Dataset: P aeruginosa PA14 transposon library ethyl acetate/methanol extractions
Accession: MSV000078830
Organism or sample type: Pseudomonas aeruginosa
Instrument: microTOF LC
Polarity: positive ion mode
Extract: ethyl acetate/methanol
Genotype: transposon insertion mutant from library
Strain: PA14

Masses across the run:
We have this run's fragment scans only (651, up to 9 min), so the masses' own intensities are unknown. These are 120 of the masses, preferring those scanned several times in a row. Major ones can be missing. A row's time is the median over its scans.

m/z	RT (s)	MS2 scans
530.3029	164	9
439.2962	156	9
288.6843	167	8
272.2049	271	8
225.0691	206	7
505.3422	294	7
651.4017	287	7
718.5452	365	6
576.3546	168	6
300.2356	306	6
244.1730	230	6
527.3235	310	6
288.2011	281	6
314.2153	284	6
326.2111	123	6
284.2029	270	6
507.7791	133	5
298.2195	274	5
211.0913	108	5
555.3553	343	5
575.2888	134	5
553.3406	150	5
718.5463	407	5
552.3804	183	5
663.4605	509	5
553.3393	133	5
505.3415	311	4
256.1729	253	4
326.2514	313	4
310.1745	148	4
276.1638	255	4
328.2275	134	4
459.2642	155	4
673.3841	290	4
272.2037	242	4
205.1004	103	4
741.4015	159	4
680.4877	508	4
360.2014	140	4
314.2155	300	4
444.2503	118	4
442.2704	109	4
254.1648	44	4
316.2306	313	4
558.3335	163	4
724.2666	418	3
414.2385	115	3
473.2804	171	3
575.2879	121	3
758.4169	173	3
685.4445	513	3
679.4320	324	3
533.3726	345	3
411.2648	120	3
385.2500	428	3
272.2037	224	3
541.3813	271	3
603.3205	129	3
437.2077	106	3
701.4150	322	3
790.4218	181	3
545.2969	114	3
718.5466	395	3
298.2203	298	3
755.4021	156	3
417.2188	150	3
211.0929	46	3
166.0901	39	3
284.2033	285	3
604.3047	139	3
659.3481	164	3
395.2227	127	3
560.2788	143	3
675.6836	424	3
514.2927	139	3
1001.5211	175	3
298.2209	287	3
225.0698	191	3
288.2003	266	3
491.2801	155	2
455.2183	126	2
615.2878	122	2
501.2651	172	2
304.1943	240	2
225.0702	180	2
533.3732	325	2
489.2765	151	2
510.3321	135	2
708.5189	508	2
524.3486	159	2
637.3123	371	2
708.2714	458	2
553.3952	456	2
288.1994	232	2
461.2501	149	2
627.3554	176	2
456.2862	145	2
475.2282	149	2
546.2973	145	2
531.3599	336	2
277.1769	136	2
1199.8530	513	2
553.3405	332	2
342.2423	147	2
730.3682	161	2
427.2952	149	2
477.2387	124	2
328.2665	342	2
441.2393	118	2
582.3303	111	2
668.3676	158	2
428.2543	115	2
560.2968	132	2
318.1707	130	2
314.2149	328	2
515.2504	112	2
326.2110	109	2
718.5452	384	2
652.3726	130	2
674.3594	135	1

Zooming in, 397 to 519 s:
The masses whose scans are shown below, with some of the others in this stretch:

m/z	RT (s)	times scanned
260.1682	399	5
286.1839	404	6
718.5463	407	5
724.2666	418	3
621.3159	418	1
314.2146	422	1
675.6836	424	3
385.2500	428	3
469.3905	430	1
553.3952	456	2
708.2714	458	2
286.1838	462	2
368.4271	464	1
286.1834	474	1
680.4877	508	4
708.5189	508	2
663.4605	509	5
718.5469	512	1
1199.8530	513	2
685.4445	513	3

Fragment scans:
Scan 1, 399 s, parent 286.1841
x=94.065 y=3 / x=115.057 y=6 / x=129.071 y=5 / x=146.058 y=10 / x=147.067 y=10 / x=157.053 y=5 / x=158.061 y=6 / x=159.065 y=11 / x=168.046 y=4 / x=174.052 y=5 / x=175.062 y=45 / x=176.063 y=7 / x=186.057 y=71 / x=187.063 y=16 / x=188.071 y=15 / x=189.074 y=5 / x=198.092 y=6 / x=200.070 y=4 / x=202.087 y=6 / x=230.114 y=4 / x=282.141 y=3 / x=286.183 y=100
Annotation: Likely calcium adduct ion: CaC15H29NNa+. Estimated probability 0.79.

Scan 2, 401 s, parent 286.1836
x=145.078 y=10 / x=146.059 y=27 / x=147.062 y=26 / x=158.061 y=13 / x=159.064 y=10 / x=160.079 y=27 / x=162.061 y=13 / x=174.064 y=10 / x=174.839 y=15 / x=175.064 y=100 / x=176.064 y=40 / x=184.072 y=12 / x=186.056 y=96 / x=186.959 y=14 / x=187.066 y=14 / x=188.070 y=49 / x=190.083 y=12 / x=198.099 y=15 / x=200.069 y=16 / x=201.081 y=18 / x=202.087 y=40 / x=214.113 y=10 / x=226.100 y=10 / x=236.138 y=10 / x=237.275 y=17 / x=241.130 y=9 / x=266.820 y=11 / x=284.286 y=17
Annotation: Tentative composition C18H24NO2+. Estimated probability 0.56.
Assigned peaks: 146.059 = C9H8NO+; 158.061 = C10H8NO+; 186.056 = C11H8NO2+; 188.070 = C11H10NO2+ (C7H14 lost); 200.069 = C12H10NO2+ (C6H14 lost); 202.087 = C12H12NO2+ (C6H12 lost)
Ranked candidates for C18H23NO2 [M+H]+: 0.22 1-hydroxy-2-(non-1-en-1-yl)quinolin-4-one, CCCCCCCC=Cc1cc(=O)c2ccccc2n1O; 0.78 something else

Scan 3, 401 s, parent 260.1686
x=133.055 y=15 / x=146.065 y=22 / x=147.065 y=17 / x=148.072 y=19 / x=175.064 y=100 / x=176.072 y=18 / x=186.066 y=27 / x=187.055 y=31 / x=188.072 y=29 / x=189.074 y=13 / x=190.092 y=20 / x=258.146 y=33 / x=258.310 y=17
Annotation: Likely calcium adduct ion: CaC15H26N+. This scan alone may not settle the call. Estimated probability 0.59.

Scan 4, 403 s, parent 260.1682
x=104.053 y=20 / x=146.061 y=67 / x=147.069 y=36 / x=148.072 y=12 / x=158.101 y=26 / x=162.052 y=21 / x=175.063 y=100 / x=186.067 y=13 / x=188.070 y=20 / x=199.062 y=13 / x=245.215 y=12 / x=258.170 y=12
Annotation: Tentatively 2-heptyl-3-hydroxy-4(1H)-Quinolone, CCCCCCCc1nc2ccccc2c(O)c1O (C16H21NO2, [M+H]+). Estimated probability 0.65.
Assigned peaks: 146.061 = C9H8NO+; 188.070 = C11H10NO2+ (C5H12 lost)
Ranked candidates for C16H21NO2 [M+H]+: 0.65 2-heptyl-3-hydroxy-4(1H)-Quinolone, CCCCCCCc1nc2ccccc2c(O)c1O; 0.35 something else

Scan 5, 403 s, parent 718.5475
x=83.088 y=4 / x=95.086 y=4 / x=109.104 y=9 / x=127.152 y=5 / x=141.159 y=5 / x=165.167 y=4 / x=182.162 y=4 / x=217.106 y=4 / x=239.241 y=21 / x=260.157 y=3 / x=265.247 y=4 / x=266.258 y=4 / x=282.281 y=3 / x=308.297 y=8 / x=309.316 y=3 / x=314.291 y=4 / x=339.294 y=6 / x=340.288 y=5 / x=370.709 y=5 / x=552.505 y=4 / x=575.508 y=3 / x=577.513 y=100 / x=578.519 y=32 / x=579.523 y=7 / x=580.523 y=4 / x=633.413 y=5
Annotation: Tentative composition C39H77NO8P+. This scan alone may not settle the call. Estimated probability 0.81.
Assigned peaks: 95.086 = C7H11+; 217.106 = C10H17O5+; 308.297 = C20H38NO+

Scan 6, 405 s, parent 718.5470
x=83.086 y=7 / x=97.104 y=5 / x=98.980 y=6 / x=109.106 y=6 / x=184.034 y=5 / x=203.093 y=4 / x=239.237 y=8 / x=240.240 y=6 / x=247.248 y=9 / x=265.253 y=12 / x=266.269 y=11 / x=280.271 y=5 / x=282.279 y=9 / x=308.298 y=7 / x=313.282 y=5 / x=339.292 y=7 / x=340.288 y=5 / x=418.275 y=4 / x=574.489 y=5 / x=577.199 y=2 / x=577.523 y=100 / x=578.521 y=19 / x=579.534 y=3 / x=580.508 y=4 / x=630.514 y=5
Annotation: Tentative composition C39H77NO8P+. This scan alone may not settle the call. Estimated probability 0.81.
Assigned peaks: 83.086 = C6H11+; 239.237 = C16H31O+; 265.253 = C18H33O+; 282.279 = C18H36NO+; 308.298 = C20H38NO+; 577.523 = C37H69O4+; 580.508 = C32H71NO5P+; 630.514 = C39H68NO5+

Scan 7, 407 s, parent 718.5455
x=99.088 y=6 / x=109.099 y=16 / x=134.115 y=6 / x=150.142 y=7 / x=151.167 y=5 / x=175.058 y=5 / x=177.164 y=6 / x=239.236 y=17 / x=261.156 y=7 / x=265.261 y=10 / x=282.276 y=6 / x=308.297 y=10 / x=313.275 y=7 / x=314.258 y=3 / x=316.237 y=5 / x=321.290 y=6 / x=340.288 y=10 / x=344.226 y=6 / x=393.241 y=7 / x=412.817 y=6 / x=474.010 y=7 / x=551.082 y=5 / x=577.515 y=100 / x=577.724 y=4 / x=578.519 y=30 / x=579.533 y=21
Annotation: Tentative composition C39H77NO8P+. Estimated probability 0.74.
Assigned peaks: 175.058 = C7H11O5+; 177.164 = C13H21+; 239.236 = C16H31O+; 308.297 = C20H38NO+; 313.275 = C19H37O3+; 577.515 = C37H69O4+

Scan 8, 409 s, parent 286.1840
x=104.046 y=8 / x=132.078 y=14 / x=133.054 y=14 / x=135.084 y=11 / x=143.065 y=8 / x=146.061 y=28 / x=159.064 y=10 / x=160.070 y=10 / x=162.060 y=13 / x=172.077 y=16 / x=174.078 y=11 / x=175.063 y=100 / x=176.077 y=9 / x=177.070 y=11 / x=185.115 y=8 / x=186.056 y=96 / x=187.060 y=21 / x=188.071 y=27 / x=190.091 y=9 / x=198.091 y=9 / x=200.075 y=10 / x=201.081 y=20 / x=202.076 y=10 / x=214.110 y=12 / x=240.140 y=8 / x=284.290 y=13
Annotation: Tentative composition C18H24NO2+. This scan alone may not settle the call. Estimated probability 0.80.
Assigned peaks: 146.061 = C9H8NO+; 172.077 = C11H10NO+; 186.056 = C11H8NO2+; 188.071 = C11H10NO2+ (C7H14 lost); 198.091 = C13H12NO+ (C5H12O lost); 240.140 = C16H18NO+ (C2H6O lost)

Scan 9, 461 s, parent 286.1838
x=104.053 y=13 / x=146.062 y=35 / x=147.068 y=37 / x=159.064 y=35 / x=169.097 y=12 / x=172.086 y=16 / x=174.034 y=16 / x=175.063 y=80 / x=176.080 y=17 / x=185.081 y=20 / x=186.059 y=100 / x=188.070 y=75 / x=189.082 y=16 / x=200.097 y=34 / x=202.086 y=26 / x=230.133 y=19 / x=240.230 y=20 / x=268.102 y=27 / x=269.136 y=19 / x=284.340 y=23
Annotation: Tentative composition C18H24NO2+. This scan alone may not settle the call.

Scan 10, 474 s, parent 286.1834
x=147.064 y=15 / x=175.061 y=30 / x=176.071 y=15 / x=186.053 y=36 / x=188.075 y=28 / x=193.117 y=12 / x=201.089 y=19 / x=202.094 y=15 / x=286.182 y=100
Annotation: Tentative composition C18H24NO2+. This scan alone may not settle the call. Estimated probability 0.70.
Assigned peaks: 176.071 = C10H10NO2+; 186.053 = C11H8NO2+; 201.089 = C13H13O2+ (C5H11N lost); 286.182 = C18H24NO2+ precursor
Ranked candidates for C18H23NO2 [M+H]+: 0.09 1-hydroxy-2-(non-1-en-1-yl)quinolin-4-one, CCCCCCCC=Cc1cc(=O)c2ccccc2n1O; 0.03 CCCCCC=CCc1c(C)c(O)c2ccccc2[n+]1[O-]; 0.03 1-hydroxy-2-[(E)-non-2-enyl]quinolin-4-one, CCCCCCC=CCc1cc(=O)c2ccccc2n1O; 0.85 something else

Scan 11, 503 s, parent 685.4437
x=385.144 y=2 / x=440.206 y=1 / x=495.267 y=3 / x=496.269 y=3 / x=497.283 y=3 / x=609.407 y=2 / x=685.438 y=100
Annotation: [M+Na]+ of C42H63O4P, probably Tris(2,4-di-tert-butylphenyl)phosphate, CC(C)(C)c1ccc(OP(=O)(Oc2ccc(C(C)(C)C)cc2C(C)(C)C)Oc2ccc(C(C)(C)C)cc2C(C)(C)C)c(C(C)(C)C)c1. Another ion of the same compound would help confirm this. Estimated probability 0.84.

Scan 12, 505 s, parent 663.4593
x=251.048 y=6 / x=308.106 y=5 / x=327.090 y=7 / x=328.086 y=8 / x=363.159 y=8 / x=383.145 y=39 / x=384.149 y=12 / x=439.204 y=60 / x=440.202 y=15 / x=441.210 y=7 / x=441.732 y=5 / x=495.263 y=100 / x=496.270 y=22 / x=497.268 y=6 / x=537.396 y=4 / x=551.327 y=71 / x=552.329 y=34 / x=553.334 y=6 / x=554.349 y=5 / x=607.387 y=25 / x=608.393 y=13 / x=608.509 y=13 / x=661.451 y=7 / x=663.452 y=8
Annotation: Elutes with scan 11, and together they fit one molecule, C42H63O4P, as [M+Na]+ there and [M+H]+ here. The ion is then C42H64O4P+.
Assigned peaks: 383.145 = C22H24O4P+; 439.204 = C26H32O4P+; 495.263 = C30H40O4P+; 551.327 = C34H48O4P+; 607.387 = C38H56O4P+ (C4H8 lost)
Ranked candidates for C42H63O4P [M+H]+: 0.29 Tris(2,4-di-tert-butylphenyl)phosphate, CC(C)(C)c1ccc(OP(=O)(Oc2ccc(C(C)(C)C)cc2C(C)(C)C)Oc2ccc(C(C)(C)C)cc2C(C)(C)C)c(C(C)(C)C)c1; 0.03 tris(2,6-ditert-butylphenyl) phosphate, CC(C)(C)c1cccc(C(C)(C)C)c1OP(=O)(Oc1c(C(C)(C)C)cccc1C(C)(C)C)Oc1c(C(C)(C)C)cccc1C(C)(C)C; 0.68 something else

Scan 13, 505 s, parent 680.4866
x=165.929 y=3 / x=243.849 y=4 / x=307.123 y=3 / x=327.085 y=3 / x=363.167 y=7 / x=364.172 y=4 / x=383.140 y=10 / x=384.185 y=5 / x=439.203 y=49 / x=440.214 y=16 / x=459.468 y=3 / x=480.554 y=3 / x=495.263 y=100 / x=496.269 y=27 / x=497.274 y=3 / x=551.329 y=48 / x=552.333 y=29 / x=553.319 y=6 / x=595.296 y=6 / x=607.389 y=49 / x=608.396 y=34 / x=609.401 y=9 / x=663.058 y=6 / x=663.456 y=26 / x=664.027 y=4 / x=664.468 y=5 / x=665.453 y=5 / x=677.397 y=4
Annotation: Elutes with scan 11, and the two masses fit one molecule, C42H63O4P, as [M+Na]+ there and [M+NH4]+ here. [M+NH4]+ of C42H63O4P, probably Tris(2,4-di-tert-butylphenyl)phosphate, CC(C)(C)c1ccc(OP(=O)(Oc2ccc(C(C)(C)C)cc2C(C)(C)C)Oc2ccc(C(C)(C)C)cc2C(C)(C)C)c(C(C)(C)C)c1. Estimated probability 0.78. Likely class: Organic phosphoric acids and derivatives.
Assigned peaks: 383.140 = C22H24O4P+; 439.203 = C26H32O4P+; 495.263 = C30H40O4P+; 551.329 = C34H48O4P+; 607.389 = C38H56O4P+ (C4H11N lost); 663.456 = C42H64O4P+ (NH3 lost)
Ranked candidates for C42H63O4P [M+NH4]+: 0.78 Tris(2,4-di-tert-butylphenyl)phosphate, CC(C)(C)c1ccc(OP(=O)(Oc2ccc(C(C)(C)C)cc2C(C)(C)C)Oc2ccc(C(C)(C)C)cc2C(C)(C)C)c(C(C)(C)C)c1; 0.22 something else

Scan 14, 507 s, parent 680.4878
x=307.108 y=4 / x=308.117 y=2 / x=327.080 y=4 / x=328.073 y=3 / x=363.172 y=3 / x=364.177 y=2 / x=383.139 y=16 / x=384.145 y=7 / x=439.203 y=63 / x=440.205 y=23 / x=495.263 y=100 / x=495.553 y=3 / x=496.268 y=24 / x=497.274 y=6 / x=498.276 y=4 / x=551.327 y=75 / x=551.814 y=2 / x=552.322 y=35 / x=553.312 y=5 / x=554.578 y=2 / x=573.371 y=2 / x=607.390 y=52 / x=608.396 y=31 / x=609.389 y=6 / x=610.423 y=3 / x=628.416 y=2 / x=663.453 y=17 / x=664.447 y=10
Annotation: Appears at about the same time as scan 11, and together they fit one molecule, C42H63O4P, as [M+Na]+ there and [M+NH4]+ here. So this ion is probably C42H67NO4P+.
Assigned peaks: 383.139 = C22H24O4P+; 439.203 = C26H32O4P+; 495.263 = C30H40O4P+; 551.327 = C34H48O4P+; 552.322 = C33H47NO4P+; 607.390 = C38H56O4P+ (C4H11N lost); 663.453 = C42H64O4P+ (NH3 lost); 664.447 = C41H63NO4P+ (CH4 lost)

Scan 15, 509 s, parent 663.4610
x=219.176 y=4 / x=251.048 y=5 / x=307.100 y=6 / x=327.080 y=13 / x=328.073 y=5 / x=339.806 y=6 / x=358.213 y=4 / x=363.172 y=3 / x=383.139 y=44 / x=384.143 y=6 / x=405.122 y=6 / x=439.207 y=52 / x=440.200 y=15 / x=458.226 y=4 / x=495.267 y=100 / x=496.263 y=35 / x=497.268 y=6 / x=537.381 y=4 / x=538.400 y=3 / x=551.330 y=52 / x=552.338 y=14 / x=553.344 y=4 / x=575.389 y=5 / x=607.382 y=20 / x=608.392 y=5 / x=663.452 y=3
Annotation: Comes out with scan 11, and together they fit one molecule, C42H63O4P, as [M+Na]+ there and [M+H]+ here. The ion is then C42H64O4P+.
Assigned peaks: 383.139 = C22H24O4P+; 439.207 = C26H32O4P+; 495.267 = C30H40O4P+; 551.330 = C34H48O4P+; 663.452 = C42H64O4P+ precursor
Ranked candidates for C42H63O4P [M+H]+: 0.27 Tris(2,4-di-tert-butylphenyl)phosphate, CC(C)(C)c1ccc(OP(=O)(Oc2ccc(C(C)(C)C)cc2C(C)(C)C)Oc2ccc(C(C)(C)C)cc2C(C)(C)C)c(C(C)(C)C)c1; 0.73 something else

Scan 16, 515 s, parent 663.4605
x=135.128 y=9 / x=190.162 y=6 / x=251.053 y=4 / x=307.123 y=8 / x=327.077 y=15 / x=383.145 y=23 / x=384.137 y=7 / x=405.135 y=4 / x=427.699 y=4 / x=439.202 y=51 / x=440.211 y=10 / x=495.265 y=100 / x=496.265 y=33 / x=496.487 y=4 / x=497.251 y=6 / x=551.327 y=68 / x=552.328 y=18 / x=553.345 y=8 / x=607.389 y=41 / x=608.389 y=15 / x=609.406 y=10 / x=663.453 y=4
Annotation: This mass peaks at the same time as that of scan 11, and together they fit one molecule, C42H63O4P, as [M+Na]+ there and [M+H]+ here. [M+H]+ of C42H63O4P, probably Tris(2,4-di-tert-butylphenyl)phosphate, CC(C)(C)c1ccc(OP(=O)(Oc2ccc(C(C)(C)C)cc2C(C)(C)C)Oc2ccc(C(C)(C)C)cc2C(C)(C)C)c(C(C)(C)C)c1. Estimated probability 0.82. Likely class: Organic phosphoric acids and derivatives.
Assigned peaks: 439.202 = C26H32O4P+; 495.265 = C30H40O4P+; 551.327 = C34H48O4P+; 553.345 = C34H50O4P+; 607.389 = C38H56O4P+ (C4H8 lost); 609.406 = C38H58O4P+ (C4H6 lost); 663.453 = C42H64O4P+ precursor
Ranked candidates for C42H63O4P [M+H]+: 0.82 Tris(2,4-di-tert-butylphenyl)phosphate, CC(C)(C)c1ccc(OP(=O)(Oc2ccc(C(C)(C)C)cc2C(C)(C)C)Oc2ccc(C(C)(C)C)cc2C(C)(C)C)c(C(C)(C)C)c1; 0.18 something else

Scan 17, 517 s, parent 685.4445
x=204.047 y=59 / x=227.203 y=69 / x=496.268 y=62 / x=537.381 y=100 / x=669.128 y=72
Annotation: Tentative composition C42H63NaO4P+. Another ion of the same compound would help confirm this.

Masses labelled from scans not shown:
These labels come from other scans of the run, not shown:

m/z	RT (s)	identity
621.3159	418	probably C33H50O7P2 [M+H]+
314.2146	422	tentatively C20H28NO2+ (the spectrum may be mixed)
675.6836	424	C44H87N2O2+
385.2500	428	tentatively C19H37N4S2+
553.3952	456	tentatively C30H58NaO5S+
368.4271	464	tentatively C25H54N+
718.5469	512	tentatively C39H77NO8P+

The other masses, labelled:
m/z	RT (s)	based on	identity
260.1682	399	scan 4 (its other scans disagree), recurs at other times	tentatively 2-heptyl-3-hydroxy-4(1H)-Quinolone, C16H21NO2 [M+H]+ (perhaps background, or a peak's tail)
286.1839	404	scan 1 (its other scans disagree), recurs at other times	probably a calcium adduct ion (perhaps background, or a peak's tail)
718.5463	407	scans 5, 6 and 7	tentatively C39H77NO8P+
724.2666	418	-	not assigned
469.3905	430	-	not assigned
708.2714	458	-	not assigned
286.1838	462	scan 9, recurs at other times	tentatively C18H24NO2+ (perhaps background, or a peak's tail)
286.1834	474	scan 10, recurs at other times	tentatively C18H24NO2+ (perhaps background, or a peak's tail)
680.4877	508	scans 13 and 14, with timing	probably [M+NH4]+ of the molecule that gives 663.4605 (likely Tris(2,4-di-tert-butylphenyl)phosphate), usually a lab contaminant
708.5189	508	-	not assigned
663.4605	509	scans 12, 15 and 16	likely Tris(2,4-di-tert-butylphenyl)phosphate, C42H63O4P [M+H]+, usually a lab contaminant
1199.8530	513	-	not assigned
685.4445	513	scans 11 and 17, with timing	probably [M+Na]+ of the molecule that gives 663.4605 (likely Tris(2,4-di-tert-butylphenyl)phosphate), usually a lab contaminant

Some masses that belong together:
- At 509 s, 3 masses probably come from one molecule, likely Tris(2,4-di-tert-butylphenyl)phosphate (C42H63O4P), usually a lab contaminant: 663.4605 [M+H]+, 685.4445 [M+Na]+ and 680.4877 [M+NH4]+.